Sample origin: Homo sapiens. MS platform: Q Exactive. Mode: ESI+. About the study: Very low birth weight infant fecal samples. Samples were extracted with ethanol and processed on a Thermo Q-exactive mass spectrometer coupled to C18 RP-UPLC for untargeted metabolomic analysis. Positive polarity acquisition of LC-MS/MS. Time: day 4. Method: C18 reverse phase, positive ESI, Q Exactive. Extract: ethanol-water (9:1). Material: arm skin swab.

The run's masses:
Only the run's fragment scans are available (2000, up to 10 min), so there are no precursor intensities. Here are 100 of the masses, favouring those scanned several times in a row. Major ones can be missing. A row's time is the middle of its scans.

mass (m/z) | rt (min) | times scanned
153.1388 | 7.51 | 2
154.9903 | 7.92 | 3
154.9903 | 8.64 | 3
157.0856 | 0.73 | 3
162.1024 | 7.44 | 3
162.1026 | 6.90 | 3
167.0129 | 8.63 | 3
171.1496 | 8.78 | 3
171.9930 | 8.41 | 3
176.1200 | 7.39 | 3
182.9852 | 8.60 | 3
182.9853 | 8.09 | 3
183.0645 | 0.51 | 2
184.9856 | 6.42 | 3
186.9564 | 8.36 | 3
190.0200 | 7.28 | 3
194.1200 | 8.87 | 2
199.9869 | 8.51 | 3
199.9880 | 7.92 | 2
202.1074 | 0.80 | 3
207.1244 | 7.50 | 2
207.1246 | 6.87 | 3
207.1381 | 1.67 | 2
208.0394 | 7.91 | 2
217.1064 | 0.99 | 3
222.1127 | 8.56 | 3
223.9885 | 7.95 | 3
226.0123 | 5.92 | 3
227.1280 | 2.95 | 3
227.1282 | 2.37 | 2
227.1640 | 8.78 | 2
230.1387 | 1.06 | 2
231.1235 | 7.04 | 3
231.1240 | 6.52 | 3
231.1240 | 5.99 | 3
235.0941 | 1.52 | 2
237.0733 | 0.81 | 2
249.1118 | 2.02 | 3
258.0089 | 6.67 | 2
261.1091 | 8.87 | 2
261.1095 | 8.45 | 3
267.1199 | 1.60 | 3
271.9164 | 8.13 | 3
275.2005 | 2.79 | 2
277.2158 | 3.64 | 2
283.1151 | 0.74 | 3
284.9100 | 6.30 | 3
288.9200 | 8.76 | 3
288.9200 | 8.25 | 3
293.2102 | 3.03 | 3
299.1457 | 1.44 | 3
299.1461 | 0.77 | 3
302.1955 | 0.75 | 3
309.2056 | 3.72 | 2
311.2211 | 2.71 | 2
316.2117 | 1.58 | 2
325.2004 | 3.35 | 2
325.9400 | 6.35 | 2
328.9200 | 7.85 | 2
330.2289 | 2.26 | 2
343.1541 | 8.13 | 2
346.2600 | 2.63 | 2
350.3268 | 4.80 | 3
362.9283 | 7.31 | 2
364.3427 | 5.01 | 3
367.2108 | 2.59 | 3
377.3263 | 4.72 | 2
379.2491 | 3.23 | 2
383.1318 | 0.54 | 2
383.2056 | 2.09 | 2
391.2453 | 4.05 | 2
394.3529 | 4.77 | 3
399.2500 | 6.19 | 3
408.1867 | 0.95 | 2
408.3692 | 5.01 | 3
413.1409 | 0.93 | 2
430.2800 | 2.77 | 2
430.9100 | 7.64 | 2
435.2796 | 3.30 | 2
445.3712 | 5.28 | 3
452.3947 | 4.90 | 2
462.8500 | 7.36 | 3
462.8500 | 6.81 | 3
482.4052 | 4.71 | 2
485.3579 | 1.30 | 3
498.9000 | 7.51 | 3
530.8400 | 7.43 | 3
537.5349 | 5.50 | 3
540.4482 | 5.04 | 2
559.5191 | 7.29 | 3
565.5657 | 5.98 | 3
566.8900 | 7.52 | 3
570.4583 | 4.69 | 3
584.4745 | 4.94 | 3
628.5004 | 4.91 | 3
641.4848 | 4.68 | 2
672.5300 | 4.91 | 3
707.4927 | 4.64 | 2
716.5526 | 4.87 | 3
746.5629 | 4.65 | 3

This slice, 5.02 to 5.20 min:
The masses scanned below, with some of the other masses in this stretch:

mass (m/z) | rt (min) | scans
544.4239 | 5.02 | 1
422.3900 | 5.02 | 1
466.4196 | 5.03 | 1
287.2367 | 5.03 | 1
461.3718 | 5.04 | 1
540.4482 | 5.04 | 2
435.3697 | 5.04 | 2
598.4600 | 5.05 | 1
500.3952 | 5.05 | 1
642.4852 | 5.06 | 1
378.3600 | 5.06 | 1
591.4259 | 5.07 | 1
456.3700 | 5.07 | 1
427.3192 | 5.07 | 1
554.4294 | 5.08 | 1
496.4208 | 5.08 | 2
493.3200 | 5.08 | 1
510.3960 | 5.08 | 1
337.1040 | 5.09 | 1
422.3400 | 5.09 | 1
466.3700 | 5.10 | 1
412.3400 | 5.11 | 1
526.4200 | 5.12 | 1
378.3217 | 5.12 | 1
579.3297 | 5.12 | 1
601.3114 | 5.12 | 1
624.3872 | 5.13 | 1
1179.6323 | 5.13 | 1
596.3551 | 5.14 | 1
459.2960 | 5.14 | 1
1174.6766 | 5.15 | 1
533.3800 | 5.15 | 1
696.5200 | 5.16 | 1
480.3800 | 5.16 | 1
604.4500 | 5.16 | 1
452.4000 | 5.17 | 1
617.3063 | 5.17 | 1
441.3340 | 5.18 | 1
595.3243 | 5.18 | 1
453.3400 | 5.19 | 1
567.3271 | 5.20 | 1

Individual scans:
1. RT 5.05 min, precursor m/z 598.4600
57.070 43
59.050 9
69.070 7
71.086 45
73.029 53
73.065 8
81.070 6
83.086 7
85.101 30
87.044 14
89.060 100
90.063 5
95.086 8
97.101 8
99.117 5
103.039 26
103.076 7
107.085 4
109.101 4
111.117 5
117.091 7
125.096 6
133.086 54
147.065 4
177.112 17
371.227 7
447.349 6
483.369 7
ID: Low-mass fragments fit 103.039 C4H7O3+, 97.101 C7H13+, 95.086 C7H11+, 89.060 C4H9O2+, 87.044 C4H7O2+, 85.101 C6H13+, 83.086 C6H11+, 81.070 C6H9+, 73.029 C3H5O2+, 71.086 C5H11+, 69.070 C5H9+, 59.050 C3H7O+, 57.070 C4H9+.

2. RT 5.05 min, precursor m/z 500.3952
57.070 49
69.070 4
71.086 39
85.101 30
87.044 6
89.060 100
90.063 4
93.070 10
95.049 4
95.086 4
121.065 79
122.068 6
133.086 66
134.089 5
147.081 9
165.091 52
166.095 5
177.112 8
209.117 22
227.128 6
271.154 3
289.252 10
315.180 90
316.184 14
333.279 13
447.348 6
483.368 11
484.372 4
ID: [M+NH4]+ of C28H50O6; a weak lead is CCCCCCCCCCCCc1ccc(OCCOCCOCCOCCOCCO)cc1 or something close to it.
Possible structures for C28H50O6 [M+NH4]+ (probability): CCCCCCCCCCCCc1ccc(OCCOCCOCCOCCOCCO)cc1 0.17; CCCCCCCCCC(C)(C)c1ccc(OCCOCCOCCOCCOCCO)cc1 (in silico) 0.05; not listed 0.78
Fragment ions: m/z 483.368 C28H51O6+ (loss of NH3); m/z 447.348 C28H47O4+ (loss of 2 H2O + NH3); m/z 315.180 C16H27O6+; m/z 227.128 C12H19O4+; m/z 209.117 C12H17O3+; m/z 165.091 C10H13O2+; m/z 147.081 C10H11O+; m/z 121.065 C8H9O+; m/z 95.049 C6H7O+; m/z 93.070 C7H9+; m/z 87.044 C4H7O2+; m/z 85.101 C6H13+; m/z 71.086 C5H11+; m/z 57.070 C4H9+

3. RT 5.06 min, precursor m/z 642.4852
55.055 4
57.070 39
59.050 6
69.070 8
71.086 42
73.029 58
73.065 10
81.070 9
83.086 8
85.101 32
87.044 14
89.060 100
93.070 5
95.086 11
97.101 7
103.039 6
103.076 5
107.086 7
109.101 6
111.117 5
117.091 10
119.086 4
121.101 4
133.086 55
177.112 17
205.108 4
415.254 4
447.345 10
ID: Low-mass fragments fit 111.117 C8H15+, 109.101 C8H13+, 107.086 C8H11+, 103.039 C4H7O3+, 97.101 C7H13+, 95.086 C7H11+, 89.060 C4H9O2+, 87.044 C4H7O2+, 85.101 C6H13+, 83.086 C6H11+, 81.070 C6H9+, 73.029 C3H5O2+, 71.086 C5H11+, 69.070 C5H9+, 59.050 C3H7O+, 57.070 C4H9+.

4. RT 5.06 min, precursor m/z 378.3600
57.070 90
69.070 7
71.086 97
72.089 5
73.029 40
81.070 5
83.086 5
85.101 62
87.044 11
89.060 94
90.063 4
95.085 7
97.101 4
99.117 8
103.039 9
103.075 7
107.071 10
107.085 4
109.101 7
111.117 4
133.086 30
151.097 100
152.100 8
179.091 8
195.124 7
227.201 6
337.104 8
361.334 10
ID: [M+NH4]+ of C21H44O4; a weak lead is 2-[2-(2-pentadecoxyethoxy)ethoxy]ethanol, CCCCCCCCCCCCCCCOCCOCCOCCO or something close to it. A better scan would help confirm this.
Fragment ions: m/z 361.334 C21H45O4+ (loss of NH3); m/z 151.097 C6H15O4+; m/z 109.101 C8H13+; m/z 107.071 C4H11O3+; m/z 103.075 C5H11O2+; m/z 103.039 C4H7O3+; m/z 99.117 C7H15+; m/z 97.101 C7H13+; m/z 95.085 C7H11+; m/z 87.044 C4H7O2+; m/z 85.101 C6H13+; m/z 83.086 C6H11+; m/z 81.070 C6H9+; m/z 73.029 C3H5O2+; m/z 71.086 C5H11+; m/z 69.070 C5H9+; m/z 57.070 C4H9+

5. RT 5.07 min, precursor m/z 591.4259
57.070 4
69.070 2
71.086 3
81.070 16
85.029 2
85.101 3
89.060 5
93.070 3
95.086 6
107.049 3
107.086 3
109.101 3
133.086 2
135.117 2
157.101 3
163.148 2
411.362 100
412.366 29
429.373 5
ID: [M+H]+ of C35H58O7; a weak lead is CCC(CCC(C)C1CCC2C3C(=O)C=C4CC(OC5OC(CO)C(O)C(O)C5O)CCC4(C)C3CCC12C)C(C)C or something close to it.
Fragment ions: m/z 429.373 C29H49O2+; m/z 411.362 C29H47O+; m/z 95.086 C7H11+; m/z 81.070 C6H9+

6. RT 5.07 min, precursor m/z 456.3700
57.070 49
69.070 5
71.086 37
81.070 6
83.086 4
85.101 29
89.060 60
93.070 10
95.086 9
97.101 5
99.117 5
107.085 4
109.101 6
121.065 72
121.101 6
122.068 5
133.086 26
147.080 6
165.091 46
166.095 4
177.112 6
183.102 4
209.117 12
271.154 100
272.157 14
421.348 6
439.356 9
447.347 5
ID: Low-mass fragments fit 121.101 C9H13+, 109.101 C8H13+, 95.086 C7H11+, 93.070 C7H9+, 89.060 C4H9O2+, 85.101 C6H13+, 81.070 C6H9+, 71.086 C5H11+, 57.070 C4H9+.

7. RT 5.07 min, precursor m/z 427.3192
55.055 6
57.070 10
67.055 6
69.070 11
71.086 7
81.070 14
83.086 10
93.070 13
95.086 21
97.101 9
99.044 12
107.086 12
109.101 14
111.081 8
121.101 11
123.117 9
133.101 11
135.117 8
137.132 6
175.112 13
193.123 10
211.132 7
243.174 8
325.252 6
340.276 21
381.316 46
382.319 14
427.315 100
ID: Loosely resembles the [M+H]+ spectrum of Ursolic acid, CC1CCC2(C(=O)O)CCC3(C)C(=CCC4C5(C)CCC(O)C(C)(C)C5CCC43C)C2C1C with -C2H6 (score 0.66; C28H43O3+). Tentative formulas, best first: C28H43O3+ 0.70; C26H44NaO3+ 0.30. Under C28H43O3+: fragments: 381.316 C27H41O+, 325.252 C23H33O+, 243.174 C17H23O+, 211.132 C12H19O3+, 193.123 C12H17O2+, 175.112 C12H15O+, 137.132 C10H17+, 135.117 C10H15+, 133.101 C10H13+, 123.117 C9H15+, 121.101 C9H13+, 111.081 C7H11O+, 109.101 C8H13+, 107.086 C8H11+, 99.044 C5H7O2+, 97.101 C7H13+, 95.086 C7H11+, 93.070 C7H9+, 83.086 C6H11+, 81.070 C6H9+, 71.086 C5H11+, 69.070 C5H9+, 67.055 C5H7+, 57.070 C4H9+, 55.055 C4H7+. Mass differences fit CH2O2 to 381.316.

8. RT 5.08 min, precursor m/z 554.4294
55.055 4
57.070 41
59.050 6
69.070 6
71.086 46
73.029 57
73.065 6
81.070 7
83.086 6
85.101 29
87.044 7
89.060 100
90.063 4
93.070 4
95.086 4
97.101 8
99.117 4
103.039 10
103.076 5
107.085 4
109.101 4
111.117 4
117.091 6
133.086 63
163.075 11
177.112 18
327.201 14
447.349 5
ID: C28H60NO9+; most likely C28H56O9 as [M+NH4]+. No structure assigned. A better scan would help confirm this.
Possible structures for C28H56O9 [M+NH4]+ (probability): CCCCCCCCCCCCCC(=O)OCCOCCOCCOCCOCCOCCOCCO 0.18; not listed 0.82
Fragment ions: m/z 327.201 C14H31O8+; m/z 177.112 C8H17O4+; m/z 163.075 C10H11O2+; m/z 133.086 C6H13O3+; m/z 117.091 C6H13O2+; m/z 109.101 C8H13+; m/z 103.076 C5H11O2+; m/z 103.039 C4H7O3+; m/z 97.101 C7H13+; m/z 95.086 C7H11+; m/z 93.070 C7H9+; m/z 89.060 C4H9O2+; m/z 87.044 C4H7O2+; m/z 85.101 C6H13+; m/z 83.086 C6H11+; m/z 81.070 C6H9+; m/z 73.065 C4H9O+; m/z 73.029 C3H5O2+; m/z 71.086 C5H11+; m/z 69.070 C5H9+; m/z 59.050 C3H7O+; m/z 57.070 C4H9+

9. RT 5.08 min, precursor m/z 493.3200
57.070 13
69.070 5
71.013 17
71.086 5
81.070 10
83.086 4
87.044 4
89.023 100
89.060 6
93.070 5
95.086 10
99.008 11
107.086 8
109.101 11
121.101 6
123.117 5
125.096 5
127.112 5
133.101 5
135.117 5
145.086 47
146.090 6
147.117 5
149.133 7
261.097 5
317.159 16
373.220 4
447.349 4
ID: Tentative formulas, best first: C25H49O7S+ 0.49. Low-mass fragments fit 149.133 C11H17+, 135.117 C10H15+, 121.101 C9H13+, 109.101 C8H13+, 107.086 C8H11+, 99.008 C4H3O3+, 95.086 C7H11+, 93.070 C7H9+, 89.060 C4H9O2+, 89.023 C3H5O3+, 81.070 C6H9+, 71.086 C5H11+, 71.013 C3H3O2+, 57.070 C4H9+.

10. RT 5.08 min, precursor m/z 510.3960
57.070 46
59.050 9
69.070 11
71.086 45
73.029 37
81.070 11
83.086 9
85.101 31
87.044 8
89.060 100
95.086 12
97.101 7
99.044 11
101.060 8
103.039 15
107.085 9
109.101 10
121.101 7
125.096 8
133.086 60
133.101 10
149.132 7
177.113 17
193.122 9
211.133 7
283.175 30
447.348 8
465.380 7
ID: C26H56NO8+; most likely C26H52O8 as [M+NH4]+. No structure assigned. A better scan would help confirm this.
Fragment ions: m/z 465.380 C25H53O7+ (loss of CH3NO); m/z 283.175 C12H27O7+; m/z 211.133 C12H19O3+; m/z 193.122 C12H17O2+; m/z 177.113 C8H17O4+; m/z 149.132 C11H17+; m/z 133.101 C10H13+; m/z 133.086 C6H13O3+; m/z 125.096 C8H13O+; m/z 121.101 C9H13+; m/z 109.101 C8H13+; m/z 107.085 C8H11+; m/z 103.039 C4H7O3+; m/z 101.060 C5H9O2+; m/z 99.044 C5H7O2+; m/z 97.101 C7H13+; m/z 95.086 C7H11+; m/z 89.060 C4H9O2+; m/z 87.044 C4H7O2+; m/z 85.101 C6H13+; m/z 83.086 C6H11+; m/z 81.070 C6H9+; m/z 73.029 C3H5O2+; m/z 71.086 C5H11+; m/z 69.070 C5H9+; m/z 59.050 C3H7O+; m/z 57.070 C4H9+

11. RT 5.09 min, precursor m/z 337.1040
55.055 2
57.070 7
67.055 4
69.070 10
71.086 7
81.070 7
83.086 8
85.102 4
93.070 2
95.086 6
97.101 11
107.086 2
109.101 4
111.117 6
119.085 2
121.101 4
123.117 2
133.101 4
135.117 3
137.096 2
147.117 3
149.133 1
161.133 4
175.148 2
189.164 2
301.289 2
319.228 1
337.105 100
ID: C18H18NaO5+; most likely C18H18O5 as [M+Na]+. No structure assigned.
Fragment ions: m/z 337.105 C18H18NaO5+ precursor; m/z 147.117 C11H15+; m/z 137.096 C9H13O+; m/z 135.117 C10H15+; m/z 133.101 C10H13+; m/z 121.101 C9H13+; m/z 119.085 C9H11+; m/z 109.101 C8H13+; m/z 107.086 C8H11+; m/z 97.101 C7H13+; m/z 95.086 C7H11+; m/z 93.070 C7H9+; m/z 85.102 C6H13+; m/z 83.086 C6H11+; m/z 81.070 C6H9+; m/z 71.086 C5H11+; m/z 69.070 C5H9+; m/z 67.055 C5H7+; m/z 57.070 C4H9+; m/z 55.055 C4H7+

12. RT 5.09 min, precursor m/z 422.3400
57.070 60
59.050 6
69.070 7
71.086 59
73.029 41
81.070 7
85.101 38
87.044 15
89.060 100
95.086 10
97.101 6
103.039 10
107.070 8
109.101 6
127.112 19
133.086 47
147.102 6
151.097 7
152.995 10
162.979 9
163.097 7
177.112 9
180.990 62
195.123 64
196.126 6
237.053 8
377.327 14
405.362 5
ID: Low-mass fragments fit 109.101 C8H13+, 107.070 C4H11O3+, 103.039 C4H7O3+, 97.101 C7H13+, 95.086 C7H11+, 89.060 C4H9O2+, 87.044 C4H7O2+, 85.101 C6H13+, 81.070 C6H9+, 73.029 C3H5O2+, 71.086 C5H11+, 69.070 C5H9+, 59.050 C3H7O+, 57.070 C4H9+.

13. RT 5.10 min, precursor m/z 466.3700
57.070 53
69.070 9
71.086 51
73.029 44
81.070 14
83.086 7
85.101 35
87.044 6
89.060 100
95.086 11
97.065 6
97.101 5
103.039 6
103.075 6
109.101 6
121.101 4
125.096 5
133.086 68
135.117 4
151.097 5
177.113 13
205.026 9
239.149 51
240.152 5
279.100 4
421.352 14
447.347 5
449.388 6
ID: C24H52NO7+; most likely C24H48O7 as [M+NH4]+. No structure assigned. A better scan would help confirm this.
Possible structures for C24H48O7 [M+NH4]+ (probability): CCCCCCCCCCCCCC(=O)OCCOCCOCCOCCOCCO 0.28; not listed 0.72
Fragment ions: m/z 421.352 C23H49O6+ (loss of CH3NO); m/z 239.149 C10H23O6+; m/z 151.097 C6H15O4+; m/z 135.117 C10H15+; m/z 125.096 C8H13O+; m/z 121.101 C9H13+; m/z 109.101 C8H13+; m/z 103.075 C5H11O2+; m/z 103.039 C4H7O3+; m/z 97.101 C7H13+; m/z 97.065 C6H9O+; m/z 95.086 C7H11+; m/z 87.044 C4H7O2+; m/z 85.101 C6H13+; m/z 83.086 C6H11+; m/z 81.070 C6H9+; m/z 73.029 C3H5O2+; m/z 71.086 C5H11+; m/z 69.070 C5H9+; m/z 57.070 C4H9+

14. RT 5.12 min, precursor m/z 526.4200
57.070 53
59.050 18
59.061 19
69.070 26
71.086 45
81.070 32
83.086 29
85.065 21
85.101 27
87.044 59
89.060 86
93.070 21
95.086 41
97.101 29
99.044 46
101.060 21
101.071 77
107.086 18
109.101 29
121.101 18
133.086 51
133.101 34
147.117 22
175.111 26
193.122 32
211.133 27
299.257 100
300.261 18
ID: Low-mass fragments fit 147.117 C11H15+, 133.101 C10H13+, 121.101 C9H13+, 109.101 C8H13+, 107.086 C8H11+, 101.071 C4H9N2O+, 101.060 C5H9O2+, 97.101 C7H13+, 95.086 C7H11+, 93.070 C7H9+, 89.060 C4H9O2+, 87.044 C4H7O2+, 85.101 C6H13+, 83.086 C6H11+, 81.070 C6H9+, 71.086 C5H11+, 69.070 C5H9+, 59.061 C2H7N2+, 59.050 C3H7O+, 57.070 C4H9+.

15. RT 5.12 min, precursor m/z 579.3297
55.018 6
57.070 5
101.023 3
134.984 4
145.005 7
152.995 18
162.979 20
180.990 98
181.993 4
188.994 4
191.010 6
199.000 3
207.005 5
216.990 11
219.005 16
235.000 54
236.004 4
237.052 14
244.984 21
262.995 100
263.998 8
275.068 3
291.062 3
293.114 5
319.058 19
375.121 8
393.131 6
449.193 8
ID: Tentative composition C28H52O10P+.
Fragment ions: m/z 449.193 C20H34O9P+; m/z 393.131 C16H26O9P+; m/z 293.114 C12H22O6P+; m/z 262.995 C8H8O8P+; m/z 244.984 C8H6O7P+; m/z 237.052 C8H14O6P+; m/z 235.000 C7H8O7P+; m/z 219.005 C7H8O6P+; m/z 216.990 C7H6O6P+; m/z 207.005 C6H8O6P+; m/z 191.010 C6H8O5P+; m/z 180.990 C4H6O6P+; m/z 162.979 C4H4O5P+; m/z 152.995 C3H6O5P+; m/z 145.005 C5H6O3P+; m/z 134.984 C3H4O4P+; m/z 57.070 C4H9+; m/z 55.018 C3H3O+

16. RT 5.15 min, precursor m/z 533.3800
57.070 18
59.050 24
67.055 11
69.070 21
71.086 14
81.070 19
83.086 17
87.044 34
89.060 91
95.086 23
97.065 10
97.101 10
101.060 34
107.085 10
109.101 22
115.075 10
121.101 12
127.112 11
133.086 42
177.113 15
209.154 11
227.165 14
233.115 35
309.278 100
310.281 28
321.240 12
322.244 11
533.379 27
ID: Tentative formulas, best first: C27H53N2O8+ 0.28. Low-mass fragments fit 121.101 C9H13+, 109.101 C8H13+, 107.085 C8H11+, 97.101 C7H13+, 95.086 C7H11+, 89.060 C4H9O2+, 87.044 C4H7O2+, 83.086 C6H11+, 81.070 C6H9+, 71.086 C5H11+, 69.070 C5H9+, 67.055 C5H7+, 59.050 C3H7O+, 57.070 C4H9+.

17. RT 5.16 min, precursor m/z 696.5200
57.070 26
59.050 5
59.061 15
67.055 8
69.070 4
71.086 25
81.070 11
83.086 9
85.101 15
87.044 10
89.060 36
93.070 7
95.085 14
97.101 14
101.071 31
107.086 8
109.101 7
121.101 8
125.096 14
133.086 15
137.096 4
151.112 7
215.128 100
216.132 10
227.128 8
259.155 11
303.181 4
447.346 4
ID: Tentative composition C36H74NO11+. A better scan would help confirm this.
Fragment ions: m/z 259.155 C13H23O5+; m/z 227.128 C12H19O4+; m/z 215.128 C11H19O4+; m/z 151.112 C10H15O+; m/z 137.096 C9H13O+; m/z 133.086 C6H13O3+; m/z 125.096 C8H13O+; m/z 121.101 C9H13+; m/z 109.101 C8H13+; m/z 107.086 C8H11+; m/z 97.101 C7H13+; m/z 95.085 C7H11+; m/z 93.070 C7H9+; m/z 89.060 C4H9O2+; m/z 87.044 C4H7O2+; m/z 85.101 C6H13+; m/z 83.086 C6H11+; m/z 81.070 C6H9+; m/z 71.086 C5H11+; m/z 69.070 C5H9+; m/z 67.055 C5H7+; m/z 59.050 C3H7O+; m/z 57.070 C4H9+

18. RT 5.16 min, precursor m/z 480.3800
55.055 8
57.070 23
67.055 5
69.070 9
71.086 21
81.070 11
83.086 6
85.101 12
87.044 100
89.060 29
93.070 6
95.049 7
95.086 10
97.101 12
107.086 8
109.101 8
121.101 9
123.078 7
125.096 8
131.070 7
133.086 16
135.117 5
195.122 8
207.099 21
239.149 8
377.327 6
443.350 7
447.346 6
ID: Low-mass fragments fit 135.117 C10H15+, 121.101 C9H13+, 109.101 C8H13+, 107.086 C8H11+, 97.101 C7H13+, 95.086 C7H11+, 93.070 C7H9+, 89.060 C4H9O2+, 87.044 C4H7O2+, 85.101 C6H13+, 83.086 C6H11+, 81.070 C6H9+, 71.086 C5H11+, 69.070 C5H9+, 67.055 C5H7+, 57.070 C4H9+, 55.055 C4H7+.

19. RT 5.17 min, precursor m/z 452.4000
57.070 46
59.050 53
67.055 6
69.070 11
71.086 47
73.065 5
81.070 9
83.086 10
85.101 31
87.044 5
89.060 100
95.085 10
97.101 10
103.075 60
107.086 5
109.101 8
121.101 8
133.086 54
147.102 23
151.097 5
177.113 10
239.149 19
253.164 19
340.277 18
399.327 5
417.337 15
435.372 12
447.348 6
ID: Mass differences fit NH3 to 435.372. Low-mass fragments fit 121.101 C9H13+, 109.101 C8H13+, 97.101 C7H13+, 95.085 C7H11+, 89.060 C4H9O2+, 87.044 C4H7O2+, 85.101 C6H13+, 83.086 C6H11+, 81.070 C6H9+, 71.086 C5H11+, 69.070 C5H9+, 67.055 C5H7+, 59.050 C3H7O+, 57.070 C4H9+.

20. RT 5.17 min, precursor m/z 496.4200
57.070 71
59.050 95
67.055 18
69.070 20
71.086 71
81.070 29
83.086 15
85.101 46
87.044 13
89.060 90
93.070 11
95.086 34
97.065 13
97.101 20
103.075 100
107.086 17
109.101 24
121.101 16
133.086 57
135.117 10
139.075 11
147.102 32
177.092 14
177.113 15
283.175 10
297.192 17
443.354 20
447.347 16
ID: Tentative composition C26H58NO7+.
Possible structures for C26H54O7 [M+NH4]+ (probability): CCCCCCCCCCCCCOCCOCCOCCOCCOCCOCCOC 0.22; 3,6,9,12,15,18-Hexaoxadotriacontan-1-ol, CCCCCCCCCCCCCCOCCOCCOCCOCCOCCOCCO 0.04; not listed 0.74
Fragment ions: m/z 297.192 C13H29O7+; m/z 283.175 C12H27O7+; m/z 177.092 C11H13O2+; m/z 147.102 C7H15O3+; m/z 139.075 C8H11O2+; m/z 135.117 C10H15+; m/z 121.101 C9H13+; m/z 109.101 C8H13+; m/z 107.086 C8H11+; m/z 103.075 C5H11O2+; m/z 97.101 C7H13+; m/z 97.065 C6H9O+; m/z 95.086 C7H11+; m/z 93.070 C7H9+; m/z 87.044 C4H7O2+; m/z 85.101 C6H13+; m/z 83.086 C6H11+; m/z 81.070 C6H9+; m/z 71.086 C5H11+; m/z 69.070 C5H9+; m/z 67.055 C5H7+; m/z 59.050 C3H7O+; m/z 57.070 C4H9+

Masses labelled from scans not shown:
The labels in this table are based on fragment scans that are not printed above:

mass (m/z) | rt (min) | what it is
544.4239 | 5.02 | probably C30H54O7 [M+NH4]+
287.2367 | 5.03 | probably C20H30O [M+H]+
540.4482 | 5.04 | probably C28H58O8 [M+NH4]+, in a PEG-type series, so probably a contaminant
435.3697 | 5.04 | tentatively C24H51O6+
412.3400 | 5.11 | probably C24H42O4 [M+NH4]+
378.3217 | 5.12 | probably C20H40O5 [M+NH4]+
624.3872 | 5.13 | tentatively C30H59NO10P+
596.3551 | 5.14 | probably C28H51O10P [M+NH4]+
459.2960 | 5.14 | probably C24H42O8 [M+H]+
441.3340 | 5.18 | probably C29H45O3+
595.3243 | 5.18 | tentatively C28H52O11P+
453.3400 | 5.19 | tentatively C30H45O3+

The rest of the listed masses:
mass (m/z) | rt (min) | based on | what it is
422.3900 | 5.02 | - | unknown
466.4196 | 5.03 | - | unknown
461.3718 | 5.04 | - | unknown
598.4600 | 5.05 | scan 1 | unknown
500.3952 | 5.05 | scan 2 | tentatively CCCCCCCCCCCCc1ccc(OCCOCCOCCOCCOCCO)cc1 or an isomer, C28H50O6 [M+NH4]+, usually a lab contaminant
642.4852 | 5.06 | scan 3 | unknown
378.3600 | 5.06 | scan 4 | tentatively 2-[2-(2-pentadecoxyethoxy)ethoxy]ethanol or an isomer, C21H44O4 [M+NH4]+, usually a lab contaminant
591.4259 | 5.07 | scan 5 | tentatively CCC(CCC(C)C1CCC2C3C(=O)C=C4CC(OC5OC(CO)C(O)C(O)C5O)CCC4(C)C3CCC12C)C(C)C or an isomer, C35H58O7 [M+H]+
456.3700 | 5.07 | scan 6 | unknown
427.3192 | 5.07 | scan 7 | unknown
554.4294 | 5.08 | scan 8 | probably C28H56O9 [M+NH4]+
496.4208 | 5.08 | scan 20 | tentatively C26H58NO7+, in a PEG-type series, so probably a contaminant
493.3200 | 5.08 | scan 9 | unknown
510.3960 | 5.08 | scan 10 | probably C26H52O8 [M+NH4]+
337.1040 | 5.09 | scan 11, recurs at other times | probably C18H18O5 [M+Na]+ (perhaps background, or a peak's tail)
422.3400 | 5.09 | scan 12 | unknown
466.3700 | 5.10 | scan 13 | probably C24H48O7 [M+NH4]+
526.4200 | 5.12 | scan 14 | unknown
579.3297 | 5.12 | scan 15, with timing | probably [M+H]+ of the molecule that gives 596.3551 (C28H51O10P)
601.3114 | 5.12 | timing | probably [M+Na]+ of the molecule that gives 596.3551 (C28H51O10P)
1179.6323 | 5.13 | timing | probably [2M+Na]+ of the molecule that gives 596.3551 (C28H51O10P)
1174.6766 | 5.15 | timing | probably [2M+NH4]+ of the molecule that gives 596.3551 (C28H51O10P)
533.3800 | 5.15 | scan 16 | unknown
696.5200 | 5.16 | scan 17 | tentatively C36H74NO11+
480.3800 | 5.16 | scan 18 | unknown
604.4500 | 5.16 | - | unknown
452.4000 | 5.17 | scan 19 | unknown
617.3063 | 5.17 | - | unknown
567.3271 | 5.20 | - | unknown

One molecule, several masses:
- At 5.14 min, 5 masses probably come from one molecule, C28H51O10P: 596.3551 [M+NH4]+, 579.3297 [M+H]+, 601.3114 [M+Na]+, 1179.6323 [2M+Na]+ and 1174.6766 [2M+NH4]+.